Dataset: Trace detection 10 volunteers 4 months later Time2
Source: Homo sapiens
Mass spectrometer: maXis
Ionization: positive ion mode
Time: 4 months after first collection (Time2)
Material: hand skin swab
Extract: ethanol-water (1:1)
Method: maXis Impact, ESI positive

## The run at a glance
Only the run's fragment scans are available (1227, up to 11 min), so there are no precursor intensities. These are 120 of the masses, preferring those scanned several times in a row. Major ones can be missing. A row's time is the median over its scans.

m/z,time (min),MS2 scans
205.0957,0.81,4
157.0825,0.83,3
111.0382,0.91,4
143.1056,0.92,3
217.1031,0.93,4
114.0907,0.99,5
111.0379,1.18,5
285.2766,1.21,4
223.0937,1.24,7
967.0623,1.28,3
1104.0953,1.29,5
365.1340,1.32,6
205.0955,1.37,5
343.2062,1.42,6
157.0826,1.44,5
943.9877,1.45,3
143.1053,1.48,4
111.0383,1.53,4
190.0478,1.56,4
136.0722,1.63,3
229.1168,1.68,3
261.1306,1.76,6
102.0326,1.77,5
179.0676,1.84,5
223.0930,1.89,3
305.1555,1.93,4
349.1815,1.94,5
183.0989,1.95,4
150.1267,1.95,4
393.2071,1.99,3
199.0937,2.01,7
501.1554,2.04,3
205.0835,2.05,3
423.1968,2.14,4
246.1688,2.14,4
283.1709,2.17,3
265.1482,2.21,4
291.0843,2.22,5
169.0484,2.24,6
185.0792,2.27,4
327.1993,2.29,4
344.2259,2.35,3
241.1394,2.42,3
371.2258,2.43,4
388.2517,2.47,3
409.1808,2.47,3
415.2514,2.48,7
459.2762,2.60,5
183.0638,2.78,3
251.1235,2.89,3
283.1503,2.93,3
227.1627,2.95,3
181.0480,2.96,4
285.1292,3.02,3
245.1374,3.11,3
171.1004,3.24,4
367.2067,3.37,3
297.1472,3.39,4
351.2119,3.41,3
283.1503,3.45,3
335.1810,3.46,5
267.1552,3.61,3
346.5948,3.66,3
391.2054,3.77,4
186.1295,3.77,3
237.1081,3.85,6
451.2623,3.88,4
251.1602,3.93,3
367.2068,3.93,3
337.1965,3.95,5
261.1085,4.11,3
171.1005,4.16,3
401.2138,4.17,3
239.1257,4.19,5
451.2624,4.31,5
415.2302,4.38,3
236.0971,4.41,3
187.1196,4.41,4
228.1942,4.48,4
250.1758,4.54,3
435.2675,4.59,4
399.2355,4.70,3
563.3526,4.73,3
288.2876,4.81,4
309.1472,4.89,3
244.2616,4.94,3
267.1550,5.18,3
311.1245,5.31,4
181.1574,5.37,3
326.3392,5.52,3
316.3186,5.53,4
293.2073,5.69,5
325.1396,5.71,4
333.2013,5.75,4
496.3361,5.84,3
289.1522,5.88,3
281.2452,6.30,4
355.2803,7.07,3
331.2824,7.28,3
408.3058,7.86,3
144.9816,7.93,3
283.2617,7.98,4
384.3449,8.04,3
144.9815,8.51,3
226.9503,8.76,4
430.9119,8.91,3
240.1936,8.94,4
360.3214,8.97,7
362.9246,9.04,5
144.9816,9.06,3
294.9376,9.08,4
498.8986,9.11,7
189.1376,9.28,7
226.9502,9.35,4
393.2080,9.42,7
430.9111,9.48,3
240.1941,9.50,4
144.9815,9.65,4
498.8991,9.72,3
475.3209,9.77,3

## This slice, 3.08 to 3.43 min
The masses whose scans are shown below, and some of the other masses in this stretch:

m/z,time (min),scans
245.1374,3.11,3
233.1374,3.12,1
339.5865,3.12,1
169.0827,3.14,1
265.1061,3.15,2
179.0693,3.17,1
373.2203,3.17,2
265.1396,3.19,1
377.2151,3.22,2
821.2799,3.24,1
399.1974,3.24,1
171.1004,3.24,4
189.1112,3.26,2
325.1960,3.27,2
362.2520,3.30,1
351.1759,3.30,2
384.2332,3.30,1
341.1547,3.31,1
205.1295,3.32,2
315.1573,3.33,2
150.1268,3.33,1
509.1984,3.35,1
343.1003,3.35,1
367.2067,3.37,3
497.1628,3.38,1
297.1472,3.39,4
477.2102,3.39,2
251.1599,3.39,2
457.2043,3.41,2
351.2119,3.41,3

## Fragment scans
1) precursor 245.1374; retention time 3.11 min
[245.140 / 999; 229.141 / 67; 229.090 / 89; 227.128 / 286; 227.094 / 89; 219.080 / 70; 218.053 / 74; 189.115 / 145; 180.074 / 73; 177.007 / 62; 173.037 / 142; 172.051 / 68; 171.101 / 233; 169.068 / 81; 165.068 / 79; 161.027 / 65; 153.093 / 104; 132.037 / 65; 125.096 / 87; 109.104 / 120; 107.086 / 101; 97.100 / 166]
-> Tentative composition C12H21O5+.

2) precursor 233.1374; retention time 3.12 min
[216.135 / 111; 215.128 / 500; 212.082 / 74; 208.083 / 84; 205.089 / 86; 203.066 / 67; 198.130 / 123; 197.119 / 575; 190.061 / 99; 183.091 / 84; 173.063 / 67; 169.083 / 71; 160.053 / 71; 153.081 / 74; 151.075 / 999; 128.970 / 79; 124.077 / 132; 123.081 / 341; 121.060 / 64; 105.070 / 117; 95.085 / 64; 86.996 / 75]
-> Tentative composition C11H21O5+. (p = 0.61).
Assigned peaks:
- 95.085 = C7H11+ (loss of C4H10O5)
- 105.070 = C8H9+
- 123.081 = C8H11O+
- 151.075 = C9H11O2+
- 197.119 = C11H17O3+ (loss of 2 H2O)
- 215.128 = C11H19O4+ (loss of H2O)

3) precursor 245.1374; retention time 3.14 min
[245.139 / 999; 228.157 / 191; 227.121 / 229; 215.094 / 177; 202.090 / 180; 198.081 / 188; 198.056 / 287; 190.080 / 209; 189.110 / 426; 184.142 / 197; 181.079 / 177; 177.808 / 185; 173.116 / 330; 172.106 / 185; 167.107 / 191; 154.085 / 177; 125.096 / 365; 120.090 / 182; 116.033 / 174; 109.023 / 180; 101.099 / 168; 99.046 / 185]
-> Tentative composition C12H21O5+. A better scan would help confirm this. Some main peaks are unassigned, so the spectrum may be mixed.

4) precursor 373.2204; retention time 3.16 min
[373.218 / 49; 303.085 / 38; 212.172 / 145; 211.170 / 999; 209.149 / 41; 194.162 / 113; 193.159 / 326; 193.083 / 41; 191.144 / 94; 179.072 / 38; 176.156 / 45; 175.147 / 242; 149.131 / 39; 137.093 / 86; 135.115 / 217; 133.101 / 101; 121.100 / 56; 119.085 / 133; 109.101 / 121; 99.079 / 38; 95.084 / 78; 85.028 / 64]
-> Tentatively CC1=C(CCC(C)OC2OC(CO)C(O)C(O)C2O)C(C)(C)CC(=O)C1 or a related isomer (C19H32O7, [M+H]+). (p = 0.54).
Assigned peaks:
- 85.028 = C4H5O2+
- 95.084 = C7H11+
- 109.101 = C8H13+
- 119.085 = C9H11+
- 121.100 = C9H13+
- 133.101 = C10H13+
- 135.115 = C10H15+
- 175.147 = C13H19+ (loss of C6H14O7)
- 191.144 = C13H19O+ (loss of C6H14O6)
- 193.159 = C13H21O+ (loss of C6H12O6)
- 211.170 = C13H23O2+ (loss of C6H10O5)
- 373.218 = precursor

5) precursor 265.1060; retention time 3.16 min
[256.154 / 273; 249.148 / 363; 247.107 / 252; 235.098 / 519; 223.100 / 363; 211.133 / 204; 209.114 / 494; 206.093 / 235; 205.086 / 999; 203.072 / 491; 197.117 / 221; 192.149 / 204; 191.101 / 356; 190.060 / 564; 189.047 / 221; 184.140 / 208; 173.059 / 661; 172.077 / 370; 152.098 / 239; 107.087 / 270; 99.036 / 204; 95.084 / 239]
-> Ion formula C14H17O5+; adduct and structure open. A better scan would help confirm this.

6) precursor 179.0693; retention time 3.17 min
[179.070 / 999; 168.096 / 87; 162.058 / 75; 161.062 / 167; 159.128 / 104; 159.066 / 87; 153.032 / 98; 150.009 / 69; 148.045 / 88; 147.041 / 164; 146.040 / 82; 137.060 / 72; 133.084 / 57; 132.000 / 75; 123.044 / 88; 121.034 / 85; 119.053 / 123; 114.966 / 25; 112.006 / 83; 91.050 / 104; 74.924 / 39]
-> Tentative composition C10H11O3+.

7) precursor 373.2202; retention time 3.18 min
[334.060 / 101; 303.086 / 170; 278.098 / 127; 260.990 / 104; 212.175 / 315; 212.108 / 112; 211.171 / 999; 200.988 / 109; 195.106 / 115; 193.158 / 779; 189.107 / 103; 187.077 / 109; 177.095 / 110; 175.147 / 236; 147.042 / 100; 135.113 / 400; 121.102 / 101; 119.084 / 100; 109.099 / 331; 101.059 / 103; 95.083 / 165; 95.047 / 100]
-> C19H33O7+; most likely C19H32O7 as [M+H]+. No structure assigned. (p = 0.81).
Assigned peaks:
- 101.059 = C5H9O2+
- 109.099 = C8H13+
- 119.084 = C9H11+
- 121.102 = C9H13+
- 147.042 = C9H7O2+
- 175.147 = C13H19+ (loss of C6H14O7)
- 187.077 = C12H11O2+
- 193.158 = C13H21O+ (loss of C6H12O6)
- 211.171 = C13H23O2+ (loss of C6H10O5)

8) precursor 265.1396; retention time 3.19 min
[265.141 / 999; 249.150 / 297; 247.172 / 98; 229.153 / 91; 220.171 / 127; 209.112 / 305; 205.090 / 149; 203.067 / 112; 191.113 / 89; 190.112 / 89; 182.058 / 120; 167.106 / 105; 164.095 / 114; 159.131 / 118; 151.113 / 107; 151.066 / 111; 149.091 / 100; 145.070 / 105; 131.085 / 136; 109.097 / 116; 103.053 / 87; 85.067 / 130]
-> Tentative composition C15H21O4+. A better scan would help confirm this.

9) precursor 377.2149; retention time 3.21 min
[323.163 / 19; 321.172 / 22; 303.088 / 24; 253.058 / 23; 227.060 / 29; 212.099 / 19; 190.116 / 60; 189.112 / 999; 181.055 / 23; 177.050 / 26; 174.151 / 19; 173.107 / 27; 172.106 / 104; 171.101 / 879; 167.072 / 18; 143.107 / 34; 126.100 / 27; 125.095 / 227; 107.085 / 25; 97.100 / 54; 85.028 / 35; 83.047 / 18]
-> Ion formula C18H33O8+; adduct and structure open. (p = 1.00).
Assigned peaks:
- 97.100 = C7H13+
- 125.095 = C8H13O+
- 171.101 = C9H15O3+
- 189.112 = C9H17O4+ (loss of C9H16O4)

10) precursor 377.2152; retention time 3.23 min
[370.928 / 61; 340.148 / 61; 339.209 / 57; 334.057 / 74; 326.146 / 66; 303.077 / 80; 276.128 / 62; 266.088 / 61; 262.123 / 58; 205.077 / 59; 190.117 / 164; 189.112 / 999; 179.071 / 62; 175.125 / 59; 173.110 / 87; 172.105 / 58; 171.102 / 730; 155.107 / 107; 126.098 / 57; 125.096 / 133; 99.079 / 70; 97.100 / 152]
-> Tentative composition C18H33O8+. (p = 0.71).
Assigned peaks:
- 97.100 = C7H13+
- 99.079 = C6H11O+
- 125.096 = C8H13O+
- 155.107 = C9H15O2+
- 171.102 = C9H15O3+
- 179.071 = C10H11O3+
- 189.112 = C9H17O4+ (loss of C9H16O4)

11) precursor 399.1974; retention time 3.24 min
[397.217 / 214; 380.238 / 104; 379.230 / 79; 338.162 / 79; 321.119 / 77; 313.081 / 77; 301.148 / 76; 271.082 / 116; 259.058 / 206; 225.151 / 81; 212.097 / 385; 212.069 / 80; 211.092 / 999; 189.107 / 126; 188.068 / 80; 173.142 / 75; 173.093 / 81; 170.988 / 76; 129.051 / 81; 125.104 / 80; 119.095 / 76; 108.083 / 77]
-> Tentative composition C18H32NaO8+. Another ion of the same compound would help confirm this. (p = 0.69).
Assigned peaks:
- 129.051 = C4H10NaO3+
- 170.988 = C4H4NaO6+
- 173.093 = C10H14NaO+
- 211.092 = C9H16NaO4+ (loss of C9H16O4)
- 271.082 = C10H16NaO7+ (loss of C8H16O)

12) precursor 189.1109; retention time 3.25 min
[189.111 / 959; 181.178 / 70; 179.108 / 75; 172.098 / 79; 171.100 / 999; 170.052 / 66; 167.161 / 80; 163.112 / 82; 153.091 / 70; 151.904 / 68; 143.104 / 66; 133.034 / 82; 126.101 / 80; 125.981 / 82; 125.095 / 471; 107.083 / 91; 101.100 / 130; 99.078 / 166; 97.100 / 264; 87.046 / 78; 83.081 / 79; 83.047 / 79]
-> Tentatively Azelaic acid, O=C(O)CCCCCCCC(=O)O or a related isomer (C9H16O4, [M+H]+). (p = 0.58). Likely class: Fatty Acyls.
Assigned peaks:
- 97.100 = C7H13+ (loss of C2H4O4)
- 125.095 = C8H13O+ (loss of CH2O2 + H2O)
- 153.091 = C9H13O2+ (loss of 2 H2O)
- 171.100 = C9H15O3+ (loss of H2O)
- 189.111 = precursor
Structure candidates for C9H16O4 [M+H]+, most likely first:
- Azelaic acid, O=C(O)CCCCCCCC(=O)O 32%
- none of these 68%

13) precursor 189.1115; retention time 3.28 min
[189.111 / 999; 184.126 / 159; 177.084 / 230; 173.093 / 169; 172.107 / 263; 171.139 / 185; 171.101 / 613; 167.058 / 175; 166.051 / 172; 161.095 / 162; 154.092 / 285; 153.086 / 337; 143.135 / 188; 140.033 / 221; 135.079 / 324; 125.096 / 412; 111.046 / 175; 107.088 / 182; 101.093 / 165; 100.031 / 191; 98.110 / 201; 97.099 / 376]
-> Ion formula C9H17O4+; adduct and structure open.

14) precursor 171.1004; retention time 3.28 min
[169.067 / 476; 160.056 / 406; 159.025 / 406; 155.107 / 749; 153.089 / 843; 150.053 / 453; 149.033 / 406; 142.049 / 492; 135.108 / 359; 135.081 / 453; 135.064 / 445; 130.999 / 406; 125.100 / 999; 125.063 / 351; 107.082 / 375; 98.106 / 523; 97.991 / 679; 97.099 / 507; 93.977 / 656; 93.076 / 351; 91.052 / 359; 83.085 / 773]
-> Comes out with scan 12, and together they fit one molecule, C9H16O4, as [M+H]+ there and [M+H-H2O]+ here. That would make the ion C9H15O3+.

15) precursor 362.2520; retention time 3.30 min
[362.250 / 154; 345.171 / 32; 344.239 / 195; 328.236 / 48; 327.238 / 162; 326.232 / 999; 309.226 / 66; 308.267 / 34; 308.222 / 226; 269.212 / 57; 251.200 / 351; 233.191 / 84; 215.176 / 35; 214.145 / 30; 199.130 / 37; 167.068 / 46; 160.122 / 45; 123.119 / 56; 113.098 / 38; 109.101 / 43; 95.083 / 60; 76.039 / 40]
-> C18H36NO6+; most likely C18H35NO6 as [M+H]+. No structure assigned. (p = 0.96). Likely class: Carboxylic acids and derivatives.
Assigned peaks:
- 76.039 = C2H6NO2+
- 109.101 = C8H13+
- 233.191 = C16H25O+
- 251.200 = C16H27O2+
- 269.212 = C16H29O3+ (loss of C2H7NO3)
- 308.222 = C18H30NO3+ (loss of 3 H2O)
- 326.232 = C18H32NO4+ (loss of 2 H2O)
- 344.239 = C18H34NO5+ (loss of H2O)
- 362.250 = precursor
Structure candidates for C18H35NO6 [M+H]+, most likely first:
- O=C(O)CNC(=O)CCCCCCCC(O)C(O)CCCCCCO (in silico) 17%
- none of these 83%

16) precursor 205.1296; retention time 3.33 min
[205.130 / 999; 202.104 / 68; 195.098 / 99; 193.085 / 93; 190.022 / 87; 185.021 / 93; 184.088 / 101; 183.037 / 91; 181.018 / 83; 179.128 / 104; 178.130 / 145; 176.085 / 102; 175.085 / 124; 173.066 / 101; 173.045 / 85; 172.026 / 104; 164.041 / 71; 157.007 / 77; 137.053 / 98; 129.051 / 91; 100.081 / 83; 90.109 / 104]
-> Tentative composition C10H18N2NaO+. Another ion of the same compound would help confirm this.

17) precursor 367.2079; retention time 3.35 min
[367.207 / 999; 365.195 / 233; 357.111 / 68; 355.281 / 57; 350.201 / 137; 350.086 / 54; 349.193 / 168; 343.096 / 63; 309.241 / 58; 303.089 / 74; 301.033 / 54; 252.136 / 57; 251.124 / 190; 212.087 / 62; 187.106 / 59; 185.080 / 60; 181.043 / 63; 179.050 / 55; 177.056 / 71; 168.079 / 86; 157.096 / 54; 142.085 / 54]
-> Ion formula C18H32NaO6+; adduct and structure open. Another ion of the same compound would help confirm this.

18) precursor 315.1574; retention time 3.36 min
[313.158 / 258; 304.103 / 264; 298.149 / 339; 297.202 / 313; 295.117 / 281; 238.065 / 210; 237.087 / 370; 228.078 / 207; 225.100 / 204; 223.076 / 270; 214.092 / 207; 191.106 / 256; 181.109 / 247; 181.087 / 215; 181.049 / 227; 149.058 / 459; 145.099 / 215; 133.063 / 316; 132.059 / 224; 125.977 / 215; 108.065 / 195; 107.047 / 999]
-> Tentative composition C19H23O4+. A better scan would help confirm this. Some main peaks are unassigned, so the spectrum may be mixed.

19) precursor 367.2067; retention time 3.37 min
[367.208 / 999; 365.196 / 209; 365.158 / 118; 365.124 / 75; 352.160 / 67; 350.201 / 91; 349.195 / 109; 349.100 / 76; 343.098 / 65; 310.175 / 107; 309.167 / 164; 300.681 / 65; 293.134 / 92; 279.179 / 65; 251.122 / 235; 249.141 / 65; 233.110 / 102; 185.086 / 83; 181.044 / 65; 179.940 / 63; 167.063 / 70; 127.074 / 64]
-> Ion formula C18H32NaO6+; adduct and structure open. Another ion of the same compound would help confirm this.

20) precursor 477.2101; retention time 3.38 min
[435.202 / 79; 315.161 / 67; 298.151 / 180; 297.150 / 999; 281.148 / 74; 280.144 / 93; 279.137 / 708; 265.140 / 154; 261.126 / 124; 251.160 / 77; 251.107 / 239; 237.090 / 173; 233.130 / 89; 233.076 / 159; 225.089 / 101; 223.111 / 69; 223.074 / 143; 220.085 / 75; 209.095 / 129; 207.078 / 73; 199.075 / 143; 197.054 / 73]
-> C25H33O9+; most likely C25H32O9 as [M+H]+. No structure assigned. (p = 0.95).
Assigned peaks:
- 199.075 = C13H11O2+
- 207.078 = C15H11O+
- 209.095 = C15H13O+
- 223.074 = C15H11O2+
- 223.111 = C16H15O+
- 225.089 = C15H13O2+
- 233.130 = C18H17+
- 237.090 = C16H13O2+
- 251.107 = C17H15O2+
- 261.126 = C19H17O+
- 265.140 = C15H21O4+
- 279.137 = C19H19O2+ (loss of C6H14O7)
- 297.150 = C19H21O3+ (loss of C6H12O6)
- 315.161 = C19H23O4+ (loss of C6H10O5)
- 435.202 = C23H31O8+ (loss of C2H2O)

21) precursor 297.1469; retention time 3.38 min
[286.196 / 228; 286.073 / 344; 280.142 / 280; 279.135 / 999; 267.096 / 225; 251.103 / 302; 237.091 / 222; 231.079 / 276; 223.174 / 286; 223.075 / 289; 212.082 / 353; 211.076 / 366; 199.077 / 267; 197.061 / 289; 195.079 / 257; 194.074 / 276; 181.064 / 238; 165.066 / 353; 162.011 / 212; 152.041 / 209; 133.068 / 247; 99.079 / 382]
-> Tentative composition C19H21O3+. (p = 0.72).
Assigned peaks:
- 99.079 = C6H11O+ (loss of C13H10O2)
- 181.064 = C13H9O+ (loss of C6H12O2)
- 195.079 = C14H11O+ (loss of C5H10O2)
- 197.061 = C13H9O2+ (loss of C6H12O)
- 199.077 = C13H11O2+ (loss of C6H10O)
- 211.076 = C14H11O2+ (loss of C5H10O)
- 223.075 = C15H11O2+ (loss of C4H10O)
- 231.079 = C17H11O+
- 237.091 = C16H13O2+ (loss of C3H8O)
- 251.103 = C17H15O2+ (loss of C2H6O)
- 279.135 = C19H19O2+ (loss of H2O)
Structure candidates for C19H20O3 [M+H]+, most likely first:
- Cryptotanshinone, CC1COC2=C1C(=O)C(=O)c1c2ccc2c1CCCC2(C)C 10%
- none of these 90%

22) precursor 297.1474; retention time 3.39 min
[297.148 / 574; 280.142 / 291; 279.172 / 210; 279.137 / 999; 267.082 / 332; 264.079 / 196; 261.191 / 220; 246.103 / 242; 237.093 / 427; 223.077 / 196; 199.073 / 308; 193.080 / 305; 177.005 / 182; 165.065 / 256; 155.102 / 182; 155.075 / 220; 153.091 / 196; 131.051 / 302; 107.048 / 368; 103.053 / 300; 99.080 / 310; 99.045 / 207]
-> Tentative composition C19H21O3+. Some main peaks are unassigned, so the spectrum may be mixed.

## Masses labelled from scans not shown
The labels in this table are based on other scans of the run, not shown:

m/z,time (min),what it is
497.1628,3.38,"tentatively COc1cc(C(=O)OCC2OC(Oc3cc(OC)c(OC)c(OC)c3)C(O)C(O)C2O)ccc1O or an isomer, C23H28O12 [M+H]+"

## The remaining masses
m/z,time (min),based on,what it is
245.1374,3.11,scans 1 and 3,tentatively C12H21O5+
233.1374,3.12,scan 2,tentatively C11H21O5+
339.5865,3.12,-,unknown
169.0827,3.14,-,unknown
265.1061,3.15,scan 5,probably C14H17O5+
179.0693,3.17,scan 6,tentatively C10H11O3+
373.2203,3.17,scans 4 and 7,"tentatively CC1=C(CCC(C)OC2OC(CO)C(O)C(O)C2O)C(C)(C)CC(=O)C1 or an isomer, C19H32O7 [M+H]+"
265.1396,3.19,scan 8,tentatively C15H21O4+
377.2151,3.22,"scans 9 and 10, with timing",probably [2M+H]+ of the molecule that gives 189.1112 (tentatively Azelaic acid or an isomer)
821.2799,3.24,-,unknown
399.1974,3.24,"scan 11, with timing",probably [2M+Na]+ of the molecule that gives 189.1112 (tentatively Azelaic acid or an isomer)
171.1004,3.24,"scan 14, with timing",probably [M+H-H2O]+ of the molecule that gives 189.1112 (tentatively Azelaic acid or an isomer)
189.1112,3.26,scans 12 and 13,"tentatively Azelaic acid or an isomer, C9H16O4 [M+H]+"
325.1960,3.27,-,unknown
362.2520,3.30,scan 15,probably C18H35NO6 [M+H]+
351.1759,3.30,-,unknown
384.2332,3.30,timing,probably [M+Na]+ of the molecule that gives 362.2520 (C18H35NO6)
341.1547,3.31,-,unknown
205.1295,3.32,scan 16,tentatively C10H18N2NaO+
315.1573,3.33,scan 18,tentatively C19H23O4+ (the spectrum may be mixed)
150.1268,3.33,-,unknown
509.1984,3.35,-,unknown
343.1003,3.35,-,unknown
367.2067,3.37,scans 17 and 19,probably C18H32NaO6+
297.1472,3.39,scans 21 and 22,tentatively C19H21O3+
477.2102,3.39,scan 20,probably C25H32O9 [M+H]+
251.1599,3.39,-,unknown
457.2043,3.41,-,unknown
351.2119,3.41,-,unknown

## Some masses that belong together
- At 3.26 min, 4 masses probably come from one molecule, tentatively Azelaic acid or an isomer (C9H16O4): 189.1112 [M+H]+, 171.1004 [M+H-H2O]+, 377.2151 [2M+H]+ and 399.1974 [2M+Na]+.
- At 3.30 min, 2 masses probably come from one molecule, C18H35NO6: 362.2520 [M+H]+ and 384.2332 [M+Na]+.